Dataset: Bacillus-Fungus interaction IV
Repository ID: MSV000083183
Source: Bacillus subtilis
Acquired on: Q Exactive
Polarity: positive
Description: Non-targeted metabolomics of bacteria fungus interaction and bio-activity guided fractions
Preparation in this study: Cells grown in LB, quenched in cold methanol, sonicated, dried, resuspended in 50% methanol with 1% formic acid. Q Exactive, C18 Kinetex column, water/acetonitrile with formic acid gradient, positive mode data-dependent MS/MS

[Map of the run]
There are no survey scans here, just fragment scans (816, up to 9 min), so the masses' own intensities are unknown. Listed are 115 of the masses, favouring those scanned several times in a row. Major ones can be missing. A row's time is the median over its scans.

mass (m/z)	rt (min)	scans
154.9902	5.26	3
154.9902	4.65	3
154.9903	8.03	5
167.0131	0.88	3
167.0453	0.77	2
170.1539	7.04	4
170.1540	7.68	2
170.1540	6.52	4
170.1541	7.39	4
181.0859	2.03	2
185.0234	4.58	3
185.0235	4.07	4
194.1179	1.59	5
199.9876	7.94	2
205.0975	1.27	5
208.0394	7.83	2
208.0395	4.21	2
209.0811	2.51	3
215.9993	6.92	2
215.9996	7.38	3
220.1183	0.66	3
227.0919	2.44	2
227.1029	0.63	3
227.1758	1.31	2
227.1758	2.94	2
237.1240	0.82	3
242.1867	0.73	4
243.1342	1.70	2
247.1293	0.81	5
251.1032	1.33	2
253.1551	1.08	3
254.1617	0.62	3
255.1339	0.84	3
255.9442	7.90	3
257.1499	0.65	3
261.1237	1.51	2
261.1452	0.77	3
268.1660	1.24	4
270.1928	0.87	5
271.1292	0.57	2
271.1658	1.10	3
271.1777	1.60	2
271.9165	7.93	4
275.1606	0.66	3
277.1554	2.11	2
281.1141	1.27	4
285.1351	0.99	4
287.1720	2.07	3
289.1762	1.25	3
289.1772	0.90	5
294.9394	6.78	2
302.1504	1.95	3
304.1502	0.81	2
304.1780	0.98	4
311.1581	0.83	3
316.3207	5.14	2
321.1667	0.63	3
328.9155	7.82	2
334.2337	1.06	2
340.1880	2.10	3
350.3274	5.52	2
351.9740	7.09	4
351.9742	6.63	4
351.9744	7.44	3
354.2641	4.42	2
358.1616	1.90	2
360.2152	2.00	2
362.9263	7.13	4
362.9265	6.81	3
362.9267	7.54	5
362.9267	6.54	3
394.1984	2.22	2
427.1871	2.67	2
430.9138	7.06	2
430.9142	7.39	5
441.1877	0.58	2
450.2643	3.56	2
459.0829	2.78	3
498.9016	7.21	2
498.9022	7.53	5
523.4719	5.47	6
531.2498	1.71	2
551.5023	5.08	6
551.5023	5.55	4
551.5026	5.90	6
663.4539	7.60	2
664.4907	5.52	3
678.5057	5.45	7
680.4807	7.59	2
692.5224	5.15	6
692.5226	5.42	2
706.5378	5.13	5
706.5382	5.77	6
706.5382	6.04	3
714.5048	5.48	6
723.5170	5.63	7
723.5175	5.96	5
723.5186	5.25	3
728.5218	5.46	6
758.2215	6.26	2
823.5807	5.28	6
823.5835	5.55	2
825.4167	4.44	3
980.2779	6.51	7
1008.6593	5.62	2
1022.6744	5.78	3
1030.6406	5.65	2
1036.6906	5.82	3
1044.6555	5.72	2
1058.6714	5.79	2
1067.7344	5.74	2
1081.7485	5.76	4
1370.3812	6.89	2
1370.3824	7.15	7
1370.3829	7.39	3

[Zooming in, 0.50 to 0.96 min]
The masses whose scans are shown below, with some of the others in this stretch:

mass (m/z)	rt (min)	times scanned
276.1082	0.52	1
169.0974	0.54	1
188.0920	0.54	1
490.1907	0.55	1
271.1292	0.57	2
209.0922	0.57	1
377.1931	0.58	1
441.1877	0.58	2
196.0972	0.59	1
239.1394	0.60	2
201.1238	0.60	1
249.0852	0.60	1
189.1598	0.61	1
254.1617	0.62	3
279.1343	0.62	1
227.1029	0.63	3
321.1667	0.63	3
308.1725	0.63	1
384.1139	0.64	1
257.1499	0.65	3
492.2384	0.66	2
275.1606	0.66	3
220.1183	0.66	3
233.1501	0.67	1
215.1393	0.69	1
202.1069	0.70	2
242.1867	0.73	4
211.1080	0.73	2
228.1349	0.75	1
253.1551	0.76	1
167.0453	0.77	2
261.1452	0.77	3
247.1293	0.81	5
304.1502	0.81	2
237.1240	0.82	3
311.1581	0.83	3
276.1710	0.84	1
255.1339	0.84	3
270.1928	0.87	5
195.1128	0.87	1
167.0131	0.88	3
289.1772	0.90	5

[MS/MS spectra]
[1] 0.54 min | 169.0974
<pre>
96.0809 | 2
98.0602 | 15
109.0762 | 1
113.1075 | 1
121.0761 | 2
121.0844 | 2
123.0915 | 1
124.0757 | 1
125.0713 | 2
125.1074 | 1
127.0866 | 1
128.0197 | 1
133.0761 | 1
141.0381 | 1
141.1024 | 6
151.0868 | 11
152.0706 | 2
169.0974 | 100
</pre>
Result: Composition C8H13N2O2+; not identified further. Confidence 1.00.
Peak assignments: 169.0974 C8H13N2O2+ precursor | 152.0706 C8H10NO2+ (loss of NH3) | 151.0868 C8H11N2O+ (loss of H2O) | 141.1024 C7H13N2O+ (loss of CO) | 133.0761 C8H9N2+ (loss of 2 H2O) | 127.0866 C6H11N2O+ (loss of C2H2O) | 125.1074 C7H13N2+ (loss of CO2) | 125.0713 C6H9N2O+ (loss of C2H4O) | 124.0757 C7H10NO+ (loss of CH3NO) | 123.0915 C7H11N2+ (loss of CH2O2) | 121.0761 C7H9N2+ (loss of CH4O2) | 113.1075 C6H13N2+ (loss of C2O2) | 109.0762 C6H9N2+ (loss of C2H4O2) | 98.0602 C5H8NO+ (loss of C3H5NO) | 96.0809 C6H10N+ (loss of C2H3NO2)

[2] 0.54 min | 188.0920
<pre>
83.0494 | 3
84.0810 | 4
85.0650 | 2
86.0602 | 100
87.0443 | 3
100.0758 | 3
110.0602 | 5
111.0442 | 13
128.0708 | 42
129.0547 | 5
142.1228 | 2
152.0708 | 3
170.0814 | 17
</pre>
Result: Likely formula C8H13NO4 ([M+H]+, ion C8H14NO4+). Confidence 0.91.
Peak assignments: 170.0814 C8H12NO3+ (loss of H2O) | 129.0547 C6H9O3+ (loss of C2H5NO) | 128.0708 C6H10NO2+ (loss of C2H4O2) | 111.0442 C6H7O2+ (loss of C2H7NO2) | 110.0602 C6H8NO+ (loss of C2H6O3) | 86.0602 C4H8NO+

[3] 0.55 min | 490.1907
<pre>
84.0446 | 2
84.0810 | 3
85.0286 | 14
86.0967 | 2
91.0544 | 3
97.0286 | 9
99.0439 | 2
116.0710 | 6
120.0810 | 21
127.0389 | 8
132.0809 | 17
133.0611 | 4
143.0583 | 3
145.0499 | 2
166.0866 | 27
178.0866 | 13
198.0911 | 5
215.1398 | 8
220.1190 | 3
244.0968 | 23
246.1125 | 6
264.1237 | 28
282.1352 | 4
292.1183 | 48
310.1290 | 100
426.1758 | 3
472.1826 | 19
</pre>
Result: Likely formula C21H31NO12 ([M+H]+, ion C21H32NO12+). Confidence 0.97.
Ranked candidates for C21H31NO12 [M+H]+: O=C(O)C(Cc1ccccc1)NCC1(O)OCC(O)C(OC2OC(CO)C(O)C(O)C2O)C1O: 0.24 | O=C(O)C(Cc1ccccc1)NCC1(O)OC(CO)C(OC2OC(CO)C(O)C(O)C2O)C1O (in silico): 0.06 | not listed: 0.70
Peak assignments: 472.1826 C21H30NO11+ (loss of H2O) | 310.1290 C15H20NO6+ | 292.1183 C15H18NO5+ | 264.1237 C14H18NO4+ | 246.1125 C14H16NO3+ | 244.0968 C14H14NO3+ | 198.0911 C13H12NO+ | 178.0866 C10H12NO2+ | 166.0866 C9H12NO2+ | 132.0809 C9H10N+ | 127.0389 C6H7O3+ | 120.0810 C8H10N+ | 116.0710 C5H10NO2+ | 97.0286 C5H5O2+ | 85.0286 C4H5O2+

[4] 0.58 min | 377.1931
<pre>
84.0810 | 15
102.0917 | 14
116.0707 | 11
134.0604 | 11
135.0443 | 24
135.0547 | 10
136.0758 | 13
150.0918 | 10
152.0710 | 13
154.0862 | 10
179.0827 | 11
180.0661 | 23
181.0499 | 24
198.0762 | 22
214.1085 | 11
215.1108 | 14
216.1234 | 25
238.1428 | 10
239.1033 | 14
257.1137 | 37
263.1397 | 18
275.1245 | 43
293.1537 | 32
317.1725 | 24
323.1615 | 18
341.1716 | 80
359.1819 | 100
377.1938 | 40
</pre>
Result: Likely formula C16H28N2O8 ([M+H]+, ion C16H29N2O8+). Confidence 0.91.
Peak assignments: 377.1938 C16H29N2O8+ precursor | 359.1819 C16H27N2O7+ (loss of H2O) | 341.1716 C16H25N2O6+ (loss of 2 H2O) | 323.1615 C16H23N2O5+ (loss of 3 H2O) | 317.1725 C14H25N2O6+ (loss of C2H4O2) | 275.1245 C11H19N2O6+ | 263.1397 C14H19N2O3+ | 257.1137 C11H17N2O5+ | 238.1428 C13H20NO3+ | 216.1234 C10H18NO4+ | 214.1085 C10H16NO4+ | 198.0762 C9H12NO4+ | 181.0499 C9H9O4+ | 180.0661 C9H10NO3+ | 179.0827 C9H11N2O2+ | 154.0862 C8H12NO2+ | 152.0710 C8H10NO2+ | 150.0918 C9H12NO+ | 136.0758 C8H10NO+ | 135.0547 C7H7N2O+ | 135.0443 C8H7O2+ | 134.0604 C8H8NO+ | 116.0707 C5H10NO2+ | 102.0917 C5H12NO+ | 84.0810 C5H10N+

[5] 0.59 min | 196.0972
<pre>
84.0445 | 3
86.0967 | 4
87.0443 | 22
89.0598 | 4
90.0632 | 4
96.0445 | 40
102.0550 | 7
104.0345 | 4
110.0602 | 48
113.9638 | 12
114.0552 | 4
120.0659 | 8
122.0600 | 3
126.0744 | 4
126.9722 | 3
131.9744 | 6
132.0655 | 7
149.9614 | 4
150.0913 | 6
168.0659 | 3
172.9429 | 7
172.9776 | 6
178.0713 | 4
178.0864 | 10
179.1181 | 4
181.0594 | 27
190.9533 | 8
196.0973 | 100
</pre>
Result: Ion formula probably C10H14NO3+. The call may need more than this one scan. Confidence 0.81.
Peak assignments: 196.0973 C10H14NO3+ precursor | 178.0864 C10H12NO2+ (loss of H2O) | 168.0659 C8H10NO3+ (loss of C2H4) | 150.0913 C9H12NO+ (loss of CH2O2) | 132.0655 C5H10NO3+ (loss of C5H4) | 122.0600 C7H8NO+ (loss of C3H6O2) | 120.0659 C4H10NO3+ (loss of C6H4) | 114.0552 C5H8NO2+ (loss of C5H6O) | 110.0602 C6H8NO+ (loss of C4H6O2) | 104.0345 C3H6NO3+ (loss of C7H8) | 102.0550 C4H8NO2+ (loss of C6H6O) | 96.0445 C5H6NO+ | 89.0598 C4H9O2+ | 87.0443 C4H7O2+ | 84.0445 C4H6NO+

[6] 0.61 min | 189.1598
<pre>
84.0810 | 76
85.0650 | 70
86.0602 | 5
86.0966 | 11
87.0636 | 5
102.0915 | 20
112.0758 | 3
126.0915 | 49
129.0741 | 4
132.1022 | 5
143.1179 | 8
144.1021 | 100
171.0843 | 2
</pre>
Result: Composition C9H21N2O2+; not identified further. Confidence 0.98.
Ranked candidates for C9H17NO2 [M+NH4]+: N-(4-oxopentyl)butanamide, CCCC(=O)NCCCC(C)=O: 0.45 | not listed: 0.55
Peak assignments: 144.1021 C7H14NO2+ (loss of C2H7N) | 143.1179 C7H15N2O+ (loss of C2H6O) | 132.1022 C6H14NO2+ (loss of C3H7N) | 126.0915 C7H12NO+ | 102.0915 C5H12NO+ (loss of C4H9NO) | 86.0966 C5H12N+ | 86.0602 C4H8NO+ | 85.0650 C5H9O+ | 84.0810 C5H10N+

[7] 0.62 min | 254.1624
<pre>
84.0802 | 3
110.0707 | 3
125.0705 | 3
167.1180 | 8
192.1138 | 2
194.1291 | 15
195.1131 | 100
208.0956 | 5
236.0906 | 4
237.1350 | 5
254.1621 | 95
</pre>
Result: Tentatively Verpacamide A, NC(N)=NCCCC1NC(=O)C2CCCN2C1=O or a related isomer (C11H19N5O2, [M+H]+). Confidence 0.59. Class: Carboxylic acids and derivatives.
Peak assignments: 254.1621 C11H20N5O2+ precursor | 237.1350 C11H17N4O2+ (loss of NH3) | 195.1131 C10H15N2O2+ (loss of CH5N3) | 194.1291 C10H16N3O+ (loss of CH4N2O) | 167.1180 C9H15N2O+ (loss of C2H5N3O)

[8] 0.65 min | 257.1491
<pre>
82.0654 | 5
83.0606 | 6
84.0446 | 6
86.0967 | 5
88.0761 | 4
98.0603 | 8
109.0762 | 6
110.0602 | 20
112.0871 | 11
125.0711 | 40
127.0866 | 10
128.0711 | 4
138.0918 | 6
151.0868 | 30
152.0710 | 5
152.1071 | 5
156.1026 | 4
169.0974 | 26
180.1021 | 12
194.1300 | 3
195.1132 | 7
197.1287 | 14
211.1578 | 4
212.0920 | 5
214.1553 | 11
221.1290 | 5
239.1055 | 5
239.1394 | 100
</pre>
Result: Ion formula probably C12H21N2O4+. Another ion of the same compound would help confirm this. Confidence 0.88.
Peak assignments: 239.1394 C12H19N2O3+ (loss of H2O) | 221.1290 C12H17N2O2+ (loss of 2 H2O) | 212.0920 C10H14NO4+ (loss of C2H7N) | 197.1287 C10H17N2O2+ (loss of C2H4O2) | 195.1132 C10H15N2O2+ (loss of C2H6O2) | 180.1021 C10H14NO2+ (loss of C2H7NO2) | 169.0974 C8H13N2O2+ (loss of C4H8O2) | 152.1071 C9H14NO+ | 152.0710 C8H10NO2+ | 151.0868 C8H11N2O+ | 138.0918 C8H12NO+ | 128.0711 C6H10NO2+ | 127.0866 C6H11N2O+ | 125.0711 C6H9N2O+ | 110.0602 C6H8NO+ | 109.0762 C6H9N2+ | 98.0603 C5H8NO+ | 86.0967 C5H12N+ | 84.0446 C4H6NO+ | 83.0606 C4H7N2+ | 82.0654 C5H8N+

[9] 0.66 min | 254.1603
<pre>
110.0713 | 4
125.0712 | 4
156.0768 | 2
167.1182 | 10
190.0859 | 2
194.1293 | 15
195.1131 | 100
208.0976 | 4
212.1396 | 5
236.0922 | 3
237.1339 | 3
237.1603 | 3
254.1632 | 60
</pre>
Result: Tentatively Verpacamide A, NC(N)=NCCCC1NC(=O)C2CCCN2C1=O or a related isomer (C11H19N5O2, [M+H]+). Confidence 0.59.
Peak assignments: 254.1632 C11H20N5O2+ precursor | 212.1396 C10H18N3O2+ (loss of CH2N2) | 195.1131 C10H15N2O2+ (loss of CH5N3) | 194.1293 C10H16N3O+ (loss of CH4N2O) | 167.1182 C9H15N2O+ (loss of C2H5N3O) | 125.0712 C6H9N2O+

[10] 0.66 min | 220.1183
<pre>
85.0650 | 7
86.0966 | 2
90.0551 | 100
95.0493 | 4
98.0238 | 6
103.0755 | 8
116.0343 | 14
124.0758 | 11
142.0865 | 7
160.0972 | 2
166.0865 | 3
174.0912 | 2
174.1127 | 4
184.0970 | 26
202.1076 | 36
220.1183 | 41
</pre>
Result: [M+H]+ of pantothenic acid (C9H17NO5); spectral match. CC(C)(CO)C(O)C(=O)NCCC(=O)O.
Peak assignments: 220.1183 C9H18NO5+ precursor | 202.1076 C9H16NO4+ (loss of H2O) | 184.0970 C9H14NO3+ (loss of 2 H2O) | 174.1127 C8H16NO3+ (loss of CH2O2) | 166.0865 C9H12NO2+ (loss of 3 H2O) | 160.0972 C7H14NO3+ from *CNC(=O)C(O)C(C)(C)CO | 142.0865 C7H12NO2+ (loss of C2H6O3) | 124.0758 C7H10NO+ | 116.0343 C4H6NO3+ from *C(=O)NCCC(=O)O | 103.0755 C5H11O2+ from *C(O)C(C)(C)CO | 98.0238 C4H4NO2+ | 95.0493 C6H7O+ | 90.0551 C3H8NO2+ | 86.0966 C5H12N+ | 85.0650 C5H9O+

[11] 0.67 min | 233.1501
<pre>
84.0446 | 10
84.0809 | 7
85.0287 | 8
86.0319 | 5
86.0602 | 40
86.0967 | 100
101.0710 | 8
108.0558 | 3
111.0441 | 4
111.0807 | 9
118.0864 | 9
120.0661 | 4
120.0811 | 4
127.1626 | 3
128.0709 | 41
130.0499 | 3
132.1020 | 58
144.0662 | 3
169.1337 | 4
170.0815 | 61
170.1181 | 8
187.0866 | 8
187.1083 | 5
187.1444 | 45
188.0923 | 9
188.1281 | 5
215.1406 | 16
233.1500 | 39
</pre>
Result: Composition C10H21N2O4+; not identified further. Confidence 1.00.
Peak assignments: 233.1500 C10H21N2O4+ precursor | 215.1406 C10H19N2O3+ (loss of H2O) | 188.1281 C9H18NO3+ (loss of CH3NO) | 188.0923 C8H14NO4+ (loss of C2H7N) | 187.1444 C9H19N2O2+ (loss of CH2O2) | 187.1083 C8H15N2O3+ (loss of C2H6O) | 170.1181 C9H16NO2+ (loss of CH5NO2) | 170.0815 C8H12NO3+ | 169.1337 C9H17N2O+ (loss of CH2O2 + H2O) | 132.1020 C6H14NO2+ | 128.0709 C6H10NO2+ | 120.0811 C8H10N+ | 120.0661 C4H10NO3+ | 118.0864 C5H12NO2+ | 111.0807 C7H11O+ | 101.0710 C4H9N2O+ | 86.0967 C5H12N+ | 86.0602 C4H8NO+ | 85.0287 C4H5O2+ | 84.0809 C5H10N+ | 84.0446 C4H6NO+

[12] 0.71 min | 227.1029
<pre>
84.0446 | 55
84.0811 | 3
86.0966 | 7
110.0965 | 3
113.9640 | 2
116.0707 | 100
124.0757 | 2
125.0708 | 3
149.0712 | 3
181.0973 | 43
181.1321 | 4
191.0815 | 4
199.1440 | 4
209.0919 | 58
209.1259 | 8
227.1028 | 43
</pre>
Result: Tentatively PyroGlu-Pro, O=C1CCC(C(=O)N2CCCC2C(=O)O)N1 or a related isomer (C10H14N2O4, [M+H]+). Confidence 0.53.
Peak assignments: 227.1028 C10H15N2O4+ precursor | 209.0919 C10H13N2O3+ (loss of H2O) | 181.0973 C9H13N2O2+ (loss of CH2O2) | 116.0707 C5H10NO2+ | 86.0966 C5H12N+ | 84.0446 C4H6NO+

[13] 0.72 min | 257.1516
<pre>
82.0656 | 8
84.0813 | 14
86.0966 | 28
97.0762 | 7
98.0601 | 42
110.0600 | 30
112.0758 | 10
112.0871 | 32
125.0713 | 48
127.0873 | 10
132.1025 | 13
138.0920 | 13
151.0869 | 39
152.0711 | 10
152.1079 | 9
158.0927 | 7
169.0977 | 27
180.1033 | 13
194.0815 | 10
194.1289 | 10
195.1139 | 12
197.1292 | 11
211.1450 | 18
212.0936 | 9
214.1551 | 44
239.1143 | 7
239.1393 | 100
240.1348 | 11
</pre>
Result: Ion formula probably C12H21N2O4+. Another ion of the same compound would help confirm this. Confidence 0.62.
Peak assignments: 239.1393 C12H19N2O3+ (loss of H2O) | 211.1450 C11H19N2O2+ (loss of CH2O2) | 197.1292 C10H17N2O2+ (loss of C2H4O2) | 195.1139 C10H15N2O2+ (loss of C2H6O2) | 194.0815 C10H12NO3+ | 180.1033 C10H14NO2+ (loss of C2H7NO2) | 169.0977 C8H13N2O2+ (loss of C4H8O2) | 152.1079 C9H14NO+ | 152.0711 C8H10NO2+ | 151.0869 C8H11N2O+ | 138.0920 C8H12NO+ | 132.1025 C6H14NO2+ | 127.0873 C6H11N2O+ | 125.0713 C6H9N2O+ | 112.0758 C6H10NO+ | 110.0600 C6H8NO+ | 98.0601 C5H8NO+ | 97.0762 C5H9N2+ | 86.0966 C5H12N+ | 84.0813 C5H10N+ | 82.0656 C5H8N+

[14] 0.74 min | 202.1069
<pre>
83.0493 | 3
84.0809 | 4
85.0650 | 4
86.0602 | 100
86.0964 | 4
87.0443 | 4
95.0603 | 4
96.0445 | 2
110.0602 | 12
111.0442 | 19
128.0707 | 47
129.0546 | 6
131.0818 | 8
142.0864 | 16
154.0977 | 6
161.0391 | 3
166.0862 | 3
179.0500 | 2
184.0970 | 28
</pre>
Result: Comes out with scan 10, and the two masses fit one molecule, C9H17NO5, as [M+H]+ there and [M+H-H2O]+ here. The ion is then C9H16NO4+.
Peak assignments: 184.0970 C9H14NO3+ (loss of H2O) | 142.0864 C7H12NO2+ (loss of C2H4O2) | 129.0546 C6H9O3+ (loss of C3H7NO) | 128.0707 C6H10NO2+ (loss of C3H6O2) | 111.0442 C6H7O2+ (loss of C3H9NO2) | 110.0602 C6H8NO+ (loss of C3H8O3) | 86.0964 C5H12N+ | 86.0602 C4H8NO+

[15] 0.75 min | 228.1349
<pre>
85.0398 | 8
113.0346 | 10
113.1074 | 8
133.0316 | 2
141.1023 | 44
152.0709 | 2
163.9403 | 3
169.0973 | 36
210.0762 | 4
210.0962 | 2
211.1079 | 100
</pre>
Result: Likely formula C10H17N3O3 ([M+H]+, ion C10H18N3O3+). Confidence 0.89.
Ranked candidates for C10H17N3O3 [M+H]+: Cordycedipeptide A, CCC(C)C1NC(=O)C(CC(N)=O)NC1=O: 0.39 | CC(C)CC1NC(=O)C(CC(N)=O)NC1=O: 0.20 | not listed: 0.41
Peak assignments: 211.1079 C10H15N2O3+ (loss of NH3) | 169.0973 C8H13N2O2+ (loss of C2H5NO) | 141.1023 C7H13N2O+ (loss of C3H5NO2) | 113.1074 C6H13N2+ | 113.0346 C4H5N2O2+ | 85.0398 C3H5N2O+

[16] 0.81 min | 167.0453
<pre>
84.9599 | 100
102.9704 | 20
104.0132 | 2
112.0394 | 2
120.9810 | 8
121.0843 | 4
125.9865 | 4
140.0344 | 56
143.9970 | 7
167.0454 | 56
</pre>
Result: Likely formula C7H6N2O3 ([M+H]+, ion C7H7N2O3+). Much of the strong signal is not assigned to this ion.

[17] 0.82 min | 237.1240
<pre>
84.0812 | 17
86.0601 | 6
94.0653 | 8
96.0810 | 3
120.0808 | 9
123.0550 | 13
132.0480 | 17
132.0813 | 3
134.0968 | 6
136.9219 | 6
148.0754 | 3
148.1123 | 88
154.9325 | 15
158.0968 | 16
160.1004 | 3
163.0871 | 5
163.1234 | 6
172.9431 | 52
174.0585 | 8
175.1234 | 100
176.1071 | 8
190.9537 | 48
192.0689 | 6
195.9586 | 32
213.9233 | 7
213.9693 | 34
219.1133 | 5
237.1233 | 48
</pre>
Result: Composition C12H17N2O3+; not identified further. A better scan would help confirm this. Confidence 0.97.
Ranked candidates for C12H17N2O3 [M]+: NC(=O)c1ccc[n+](CCCCCC(=O)O)c1 (in silico): 0.11 | not listed: 0.89
Peak assignments: 237.1233 C12H17N2O3+ precursor | 219.1133 C12H15N2O2+ (loss of H2O) | 176.1071 C11H14NO+ (loss of CH3NO2) | 175.1234 C11H15N2+ (loss of CH2O3) | 163.1234 C10H15N2+ (loss of C2H2O3) | 163.0871 C9H11N2O+ (loss of C3H6O2) | 158.0968 C11H12N+ (loss of CH5NO3) | 148.1123 C10H14N+ (loss of C2H3NO3) | 134.0968 C9H12N+ | 123.0550 C6H7N2O+ | 120.0808 C8H10N+ | 94.0653 C6H8N+ | 86.0601 C4H8NO+ | 84.0812 C5H10N+

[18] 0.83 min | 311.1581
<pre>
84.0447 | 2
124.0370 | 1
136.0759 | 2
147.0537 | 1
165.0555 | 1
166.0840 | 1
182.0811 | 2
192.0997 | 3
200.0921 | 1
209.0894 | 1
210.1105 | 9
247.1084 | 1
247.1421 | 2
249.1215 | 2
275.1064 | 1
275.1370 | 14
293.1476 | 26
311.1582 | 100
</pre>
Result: Ion formula probably C13H24N2NaO5+. Confidence 0.57.
Peak assignments: 311.1582 C13H24N2NaO5+ precursor | 293.1476 C13H22N2NaO4+ (loss of H2O) | 249.1215 C11H18N2NaO3+ (loss of C2H6O2) | 247.1421 C12H20N2NaO2+ (loss of CH2O2 + H2O) | 210.1105 C9H17NNaO3+ | 192.0997 C9H15NNaO2+ | 182.0811 C9H12NO3+ | 136.0759 C8H10NO+ | 124.0370 C4H7NNaO2+ | 84.0447 C4H6NO+

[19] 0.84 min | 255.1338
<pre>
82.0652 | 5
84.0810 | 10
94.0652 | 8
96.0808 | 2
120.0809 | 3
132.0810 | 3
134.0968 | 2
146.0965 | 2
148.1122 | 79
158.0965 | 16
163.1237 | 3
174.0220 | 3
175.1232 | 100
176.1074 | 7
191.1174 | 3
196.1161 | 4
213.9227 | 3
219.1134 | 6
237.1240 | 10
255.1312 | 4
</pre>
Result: [M+H]+ of C12H18N2O4, probably pyrraline, NC(CCCCn1c(C=O)ccc1CO)C(=O)O. Confidence 0.70.
Ranked candidates for C12H18N2O4 [M+H]+: pyrraline, NC(CCCCn1c(C=O)ccc1CO)C(=O)O: 0.70 | NC(CCCCc1cc(CO)[nH]c1C=O)C(=O)O: 0.04 | not listed: 0.26
Peak assignments: 255.1312 C12H19N2O4+ precursor | 237.1240 C12H17N2O3+ (loss of H2O) | 219.1134 C12H15N2O2+ (loss of 2 H2O) | 176.1074 C11H14NO+ (loss of CH5NO3) | 175.1232 C11H15N2+ (loss of CH4O4) | 158.0965 C11H12N+ | 148.1122 C10H14N+ | 94.0652 C6H8N+ | 84.0810 C5H10N+ | 82.0652 C5H8N+

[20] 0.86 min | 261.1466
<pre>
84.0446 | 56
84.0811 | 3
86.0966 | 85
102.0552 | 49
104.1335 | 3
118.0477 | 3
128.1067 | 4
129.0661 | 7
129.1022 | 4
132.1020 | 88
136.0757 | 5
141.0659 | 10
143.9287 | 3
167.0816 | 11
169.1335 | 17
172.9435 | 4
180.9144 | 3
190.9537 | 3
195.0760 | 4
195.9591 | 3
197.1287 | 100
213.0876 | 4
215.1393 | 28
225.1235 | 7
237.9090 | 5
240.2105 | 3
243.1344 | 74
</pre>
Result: Tentatively Glu-Leu, CC(C)CC(NC(=O)C(N)CCC(=O)O)C(=O)O or a related isomer (C11H20N2O5, [M+H]+). Confidence 0.52.
Ranked candidates for C11H20N2O5 [M+H]+: Glu-Leu, CC(C)CC(NC(=O)C(N)CCC(=O)O)C(=O)O: 0.41 | not listed: 0.59
Peak assignments: 243.1344 C11H19N2O4+ (loss of H2O) | 225.1235 C11H17N2O3+ (loss of 2 H2O) | 215.1393 C10H19N2O3+ (loss of CH2O2) | 213.0876 C9H13N2O4+ | 197.1287 C10H17N2O2+ (loss of CH2O2 + H2O) | 169.1335 C9H17N2O+ (loss of C2H4O4) | 167.0816 C8H11N2O2+ | 141.0659 C6H9N2O2+ | 136.0757 C8H10NO+ | 132.1020 C6H14NO2+ | 129.1022 C6H13N2O+ | 129.0661 C5H9N2O2+ | 128.1067 C7H14NO+ | 102.0552 C4H8NO2+ | 86.0966 C5H12N+ | 84.0446 C4H6NO+

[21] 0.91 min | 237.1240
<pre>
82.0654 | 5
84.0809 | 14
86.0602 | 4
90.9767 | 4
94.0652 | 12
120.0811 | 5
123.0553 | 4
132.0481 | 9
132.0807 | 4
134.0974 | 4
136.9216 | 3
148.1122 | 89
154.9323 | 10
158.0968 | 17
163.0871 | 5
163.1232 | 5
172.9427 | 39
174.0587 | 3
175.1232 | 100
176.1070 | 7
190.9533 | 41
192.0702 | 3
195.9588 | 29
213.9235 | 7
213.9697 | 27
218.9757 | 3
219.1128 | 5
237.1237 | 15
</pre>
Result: Appears at about the same time as scan 19, and the two masses fit one molecule, C12H18N2O4, as [M+H]+ there and [M+H-H2O]+ here. So this ion is probably C12H17N2O3+.
Ranked candidates for C12H17N2O3 [M]+: NC(=O)c1ccc[n+](CCCCCC(=O)O)c1 (in silico): 0.10 | not listed: 0.90
Peak assignments: 237.1237 C12H17N2O3+ precursor | 219.1128 C12H15N2O2+ (loss of H2O) | 176.1070 C11H14NO+ (loss of CH3NO2) | 175.1232 C11H15N2+ (loss of CH2O3) | 163.1232 C10H15N2+ (loss of C2H2O3) | 163.0871 C9H11N2O+ (loss of C3H6O2) | 158.0968 C11H12N+ (loss of CH5NO3) | 148.1122 C10H14N+ (loss of C2H3NO3) | 132.0807 C9H10N+ | 120.0811 C8H10N+ | 94.0652 C6H8N+ | 86.0602 C4H8NO+ | 84.0809 C5H10N+ | 82.0654 C5H8N+

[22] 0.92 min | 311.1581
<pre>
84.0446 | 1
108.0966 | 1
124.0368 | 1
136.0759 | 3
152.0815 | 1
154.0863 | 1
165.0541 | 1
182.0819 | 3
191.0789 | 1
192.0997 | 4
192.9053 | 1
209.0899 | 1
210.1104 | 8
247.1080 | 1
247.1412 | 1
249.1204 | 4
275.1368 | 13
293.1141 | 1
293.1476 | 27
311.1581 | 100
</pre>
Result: Ion formula probably C13H24N2NaO5+. Confidence 0.57.
Peak assignments: 311.1581 C13H24N2NaO5+ precursor | 293.1476 C13H22N2NaO4+ (loss of H2O) | 249.1204 C11H18N2NaO3+ (loss of C2H6O2) | 247.1412 C12H20N2NaO2+ (loss of CH2O2 + H2O) | 210.1104 C9H17NNaO3+ | 192.0997 C9H15NNaO2+ | 182.0819 C9H12NO3+ | 136.0759 C8H10NO+ | 84.0446 C4H6NO+

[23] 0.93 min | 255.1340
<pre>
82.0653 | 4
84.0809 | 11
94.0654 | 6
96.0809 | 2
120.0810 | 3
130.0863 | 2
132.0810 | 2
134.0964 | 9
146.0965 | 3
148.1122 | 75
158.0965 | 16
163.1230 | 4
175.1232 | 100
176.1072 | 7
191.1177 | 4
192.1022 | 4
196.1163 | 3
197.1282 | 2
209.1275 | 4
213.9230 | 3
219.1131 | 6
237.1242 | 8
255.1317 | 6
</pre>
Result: Tentatively pyrraline, NC(CCCCn1c(C=O)ccc1CO)C(=O)O (C12H18N2O4, [M+H]+). Confidence 0.70. Class: Carboxylic acids and derivatives.
Ranked candidates for C12H18N2O4 [M+H]+: pyrraline, NC(CCCCn1c(C=O)ccc1CO)C(=O)O: 0.70 | NC(CCCCc1cc(CO)[nH]c1C=O)C(=O)O: 0.04 | not listed: 0.26
Peak assignments: 255.1317 C12H19N2O4+ precursor | 237.1242 C12H17N2O3+ (loss of H2O) | 219.1131 C12H15N2O2+ (loss of 2 H2O) | 176.1072 C11H14NO+ (loss of CH5NO3) | 175.1232 C11H15N2+ (loss of CH4O4) | 158.0965 C11H12N+ | 148.1122 C10H14N+ | 134.0964 C9H12N+ | 94.0654 C6H8N+ | 84.0809 C5H10N+ | 82.0653 C5H8N+

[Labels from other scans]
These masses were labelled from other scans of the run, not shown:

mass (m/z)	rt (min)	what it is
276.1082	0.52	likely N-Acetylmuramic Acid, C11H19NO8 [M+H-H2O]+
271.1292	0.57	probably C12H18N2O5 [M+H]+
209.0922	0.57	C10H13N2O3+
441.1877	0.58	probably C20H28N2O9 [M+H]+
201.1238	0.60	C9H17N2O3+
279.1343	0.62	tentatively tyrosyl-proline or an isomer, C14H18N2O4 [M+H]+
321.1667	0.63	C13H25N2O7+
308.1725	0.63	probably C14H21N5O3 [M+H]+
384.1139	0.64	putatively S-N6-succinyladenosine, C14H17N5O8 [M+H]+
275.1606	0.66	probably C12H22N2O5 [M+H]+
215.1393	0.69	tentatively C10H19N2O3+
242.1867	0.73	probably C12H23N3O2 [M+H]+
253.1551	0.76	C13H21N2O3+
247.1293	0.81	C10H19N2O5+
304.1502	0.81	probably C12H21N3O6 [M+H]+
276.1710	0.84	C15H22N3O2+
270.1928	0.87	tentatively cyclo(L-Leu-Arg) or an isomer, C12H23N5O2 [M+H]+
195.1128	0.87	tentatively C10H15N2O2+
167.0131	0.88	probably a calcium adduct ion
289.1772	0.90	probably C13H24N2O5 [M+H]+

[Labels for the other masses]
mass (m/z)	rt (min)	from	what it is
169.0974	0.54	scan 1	C8H13N2O2+
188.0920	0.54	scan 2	probably C8H13NO4 [M+H]+
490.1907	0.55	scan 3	probably C21H31NO12 [M+H]+
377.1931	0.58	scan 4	probably C16H28N2O8 [M+H]+
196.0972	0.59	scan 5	tentatively C10H14NO3+
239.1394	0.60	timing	probably [M+H-2H2O]+ of the molecule that gives 275.1606 (C12H22N2O5)
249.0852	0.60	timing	probably [M+Na]+ of the molecule that gives 227.1029 (tentatively PyroGlu-Pro or an isomer)
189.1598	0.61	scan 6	C9H21N2O2+
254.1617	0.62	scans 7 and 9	tentatively Verpacamide A or an isomer, C11H19N5O2 [M+H]+
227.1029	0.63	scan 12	tentatively PyroGlu-Pro or an isomer, C10H14N2O4 [M+H]+
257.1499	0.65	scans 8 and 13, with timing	probably [M+H-H2O]+ of the molecule that gives 275.1606 (C12H22N2O5)
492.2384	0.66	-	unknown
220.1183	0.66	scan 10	putatively pantothenic acid, C9H17NO5 [M+H]+
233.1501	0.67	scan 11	C10H21N2O4+
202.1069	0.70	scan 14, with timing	probably [M+H-H2O]+ of the molecule that gives 220.1183 (putatively pantothenic acid)
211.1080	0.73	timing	probably [M+H-NH3]+ of the molecule that gives 228.1349 (C10H17N3O3)
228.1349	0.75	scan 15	probably C10H17N3O3 [M+H]+
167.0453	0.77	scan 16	probably C7H6N2O3 [M+H]+ (the spectrum may be mixed)
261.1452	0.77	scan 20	tentatively Glu-Leu or an isomer, C11H20N2O5 [M+H]+
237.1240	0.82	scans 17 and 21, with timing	probably [M+H-H2O]+ of the molecule that gives 255.1339 (likely pyrraline)
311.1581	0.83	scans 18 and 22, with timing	probably [M+Na]+ of the molecule that gives 289.1772 (C13H24N2O5)
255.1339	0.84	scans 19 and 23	likely pyrraline, C12H18N2O4 [M+H]+

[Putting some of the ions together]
- At 0.63 min, 2 masses probably come from one molecule, tentatively PyroGlu-Pro or an isomer (C10H14N2O4): 227.1029 [M+H]+ and 249.0852 [M+Na]+.
- At 0.66 min, 3 masses probably come from one molecule, C12H22N2O5: 275.1606 [M+H]+, 257.1499 [M+H-H2O]+ and 239.1394 [M+H-2H2O]+.
- At 0.66 min, 2 masses probably come from one molecule, putatively pantothenic acid (C9H17NO5): 220.1183 [M+H]+ and 202.1069 [M+H-H2O]+.
- At 0.75 min, 2 masses probably come from one molecule, C10H17N3O3: 228.1349 [M+H]+ and 211.1080 [M+H-NH3]+.
- At 0.84 min, 2 masses probably come from one molecule, likely pyrraline (C12H18N2O4): 255.1339 [M+H]+ and 237.1240 [M+H-H2O]+.
- At 0.90 min, 2 masses probably come from one molecule, C13H24N2O5: 289.1772 [M+H]+ and 311.1581 [M+Na]+.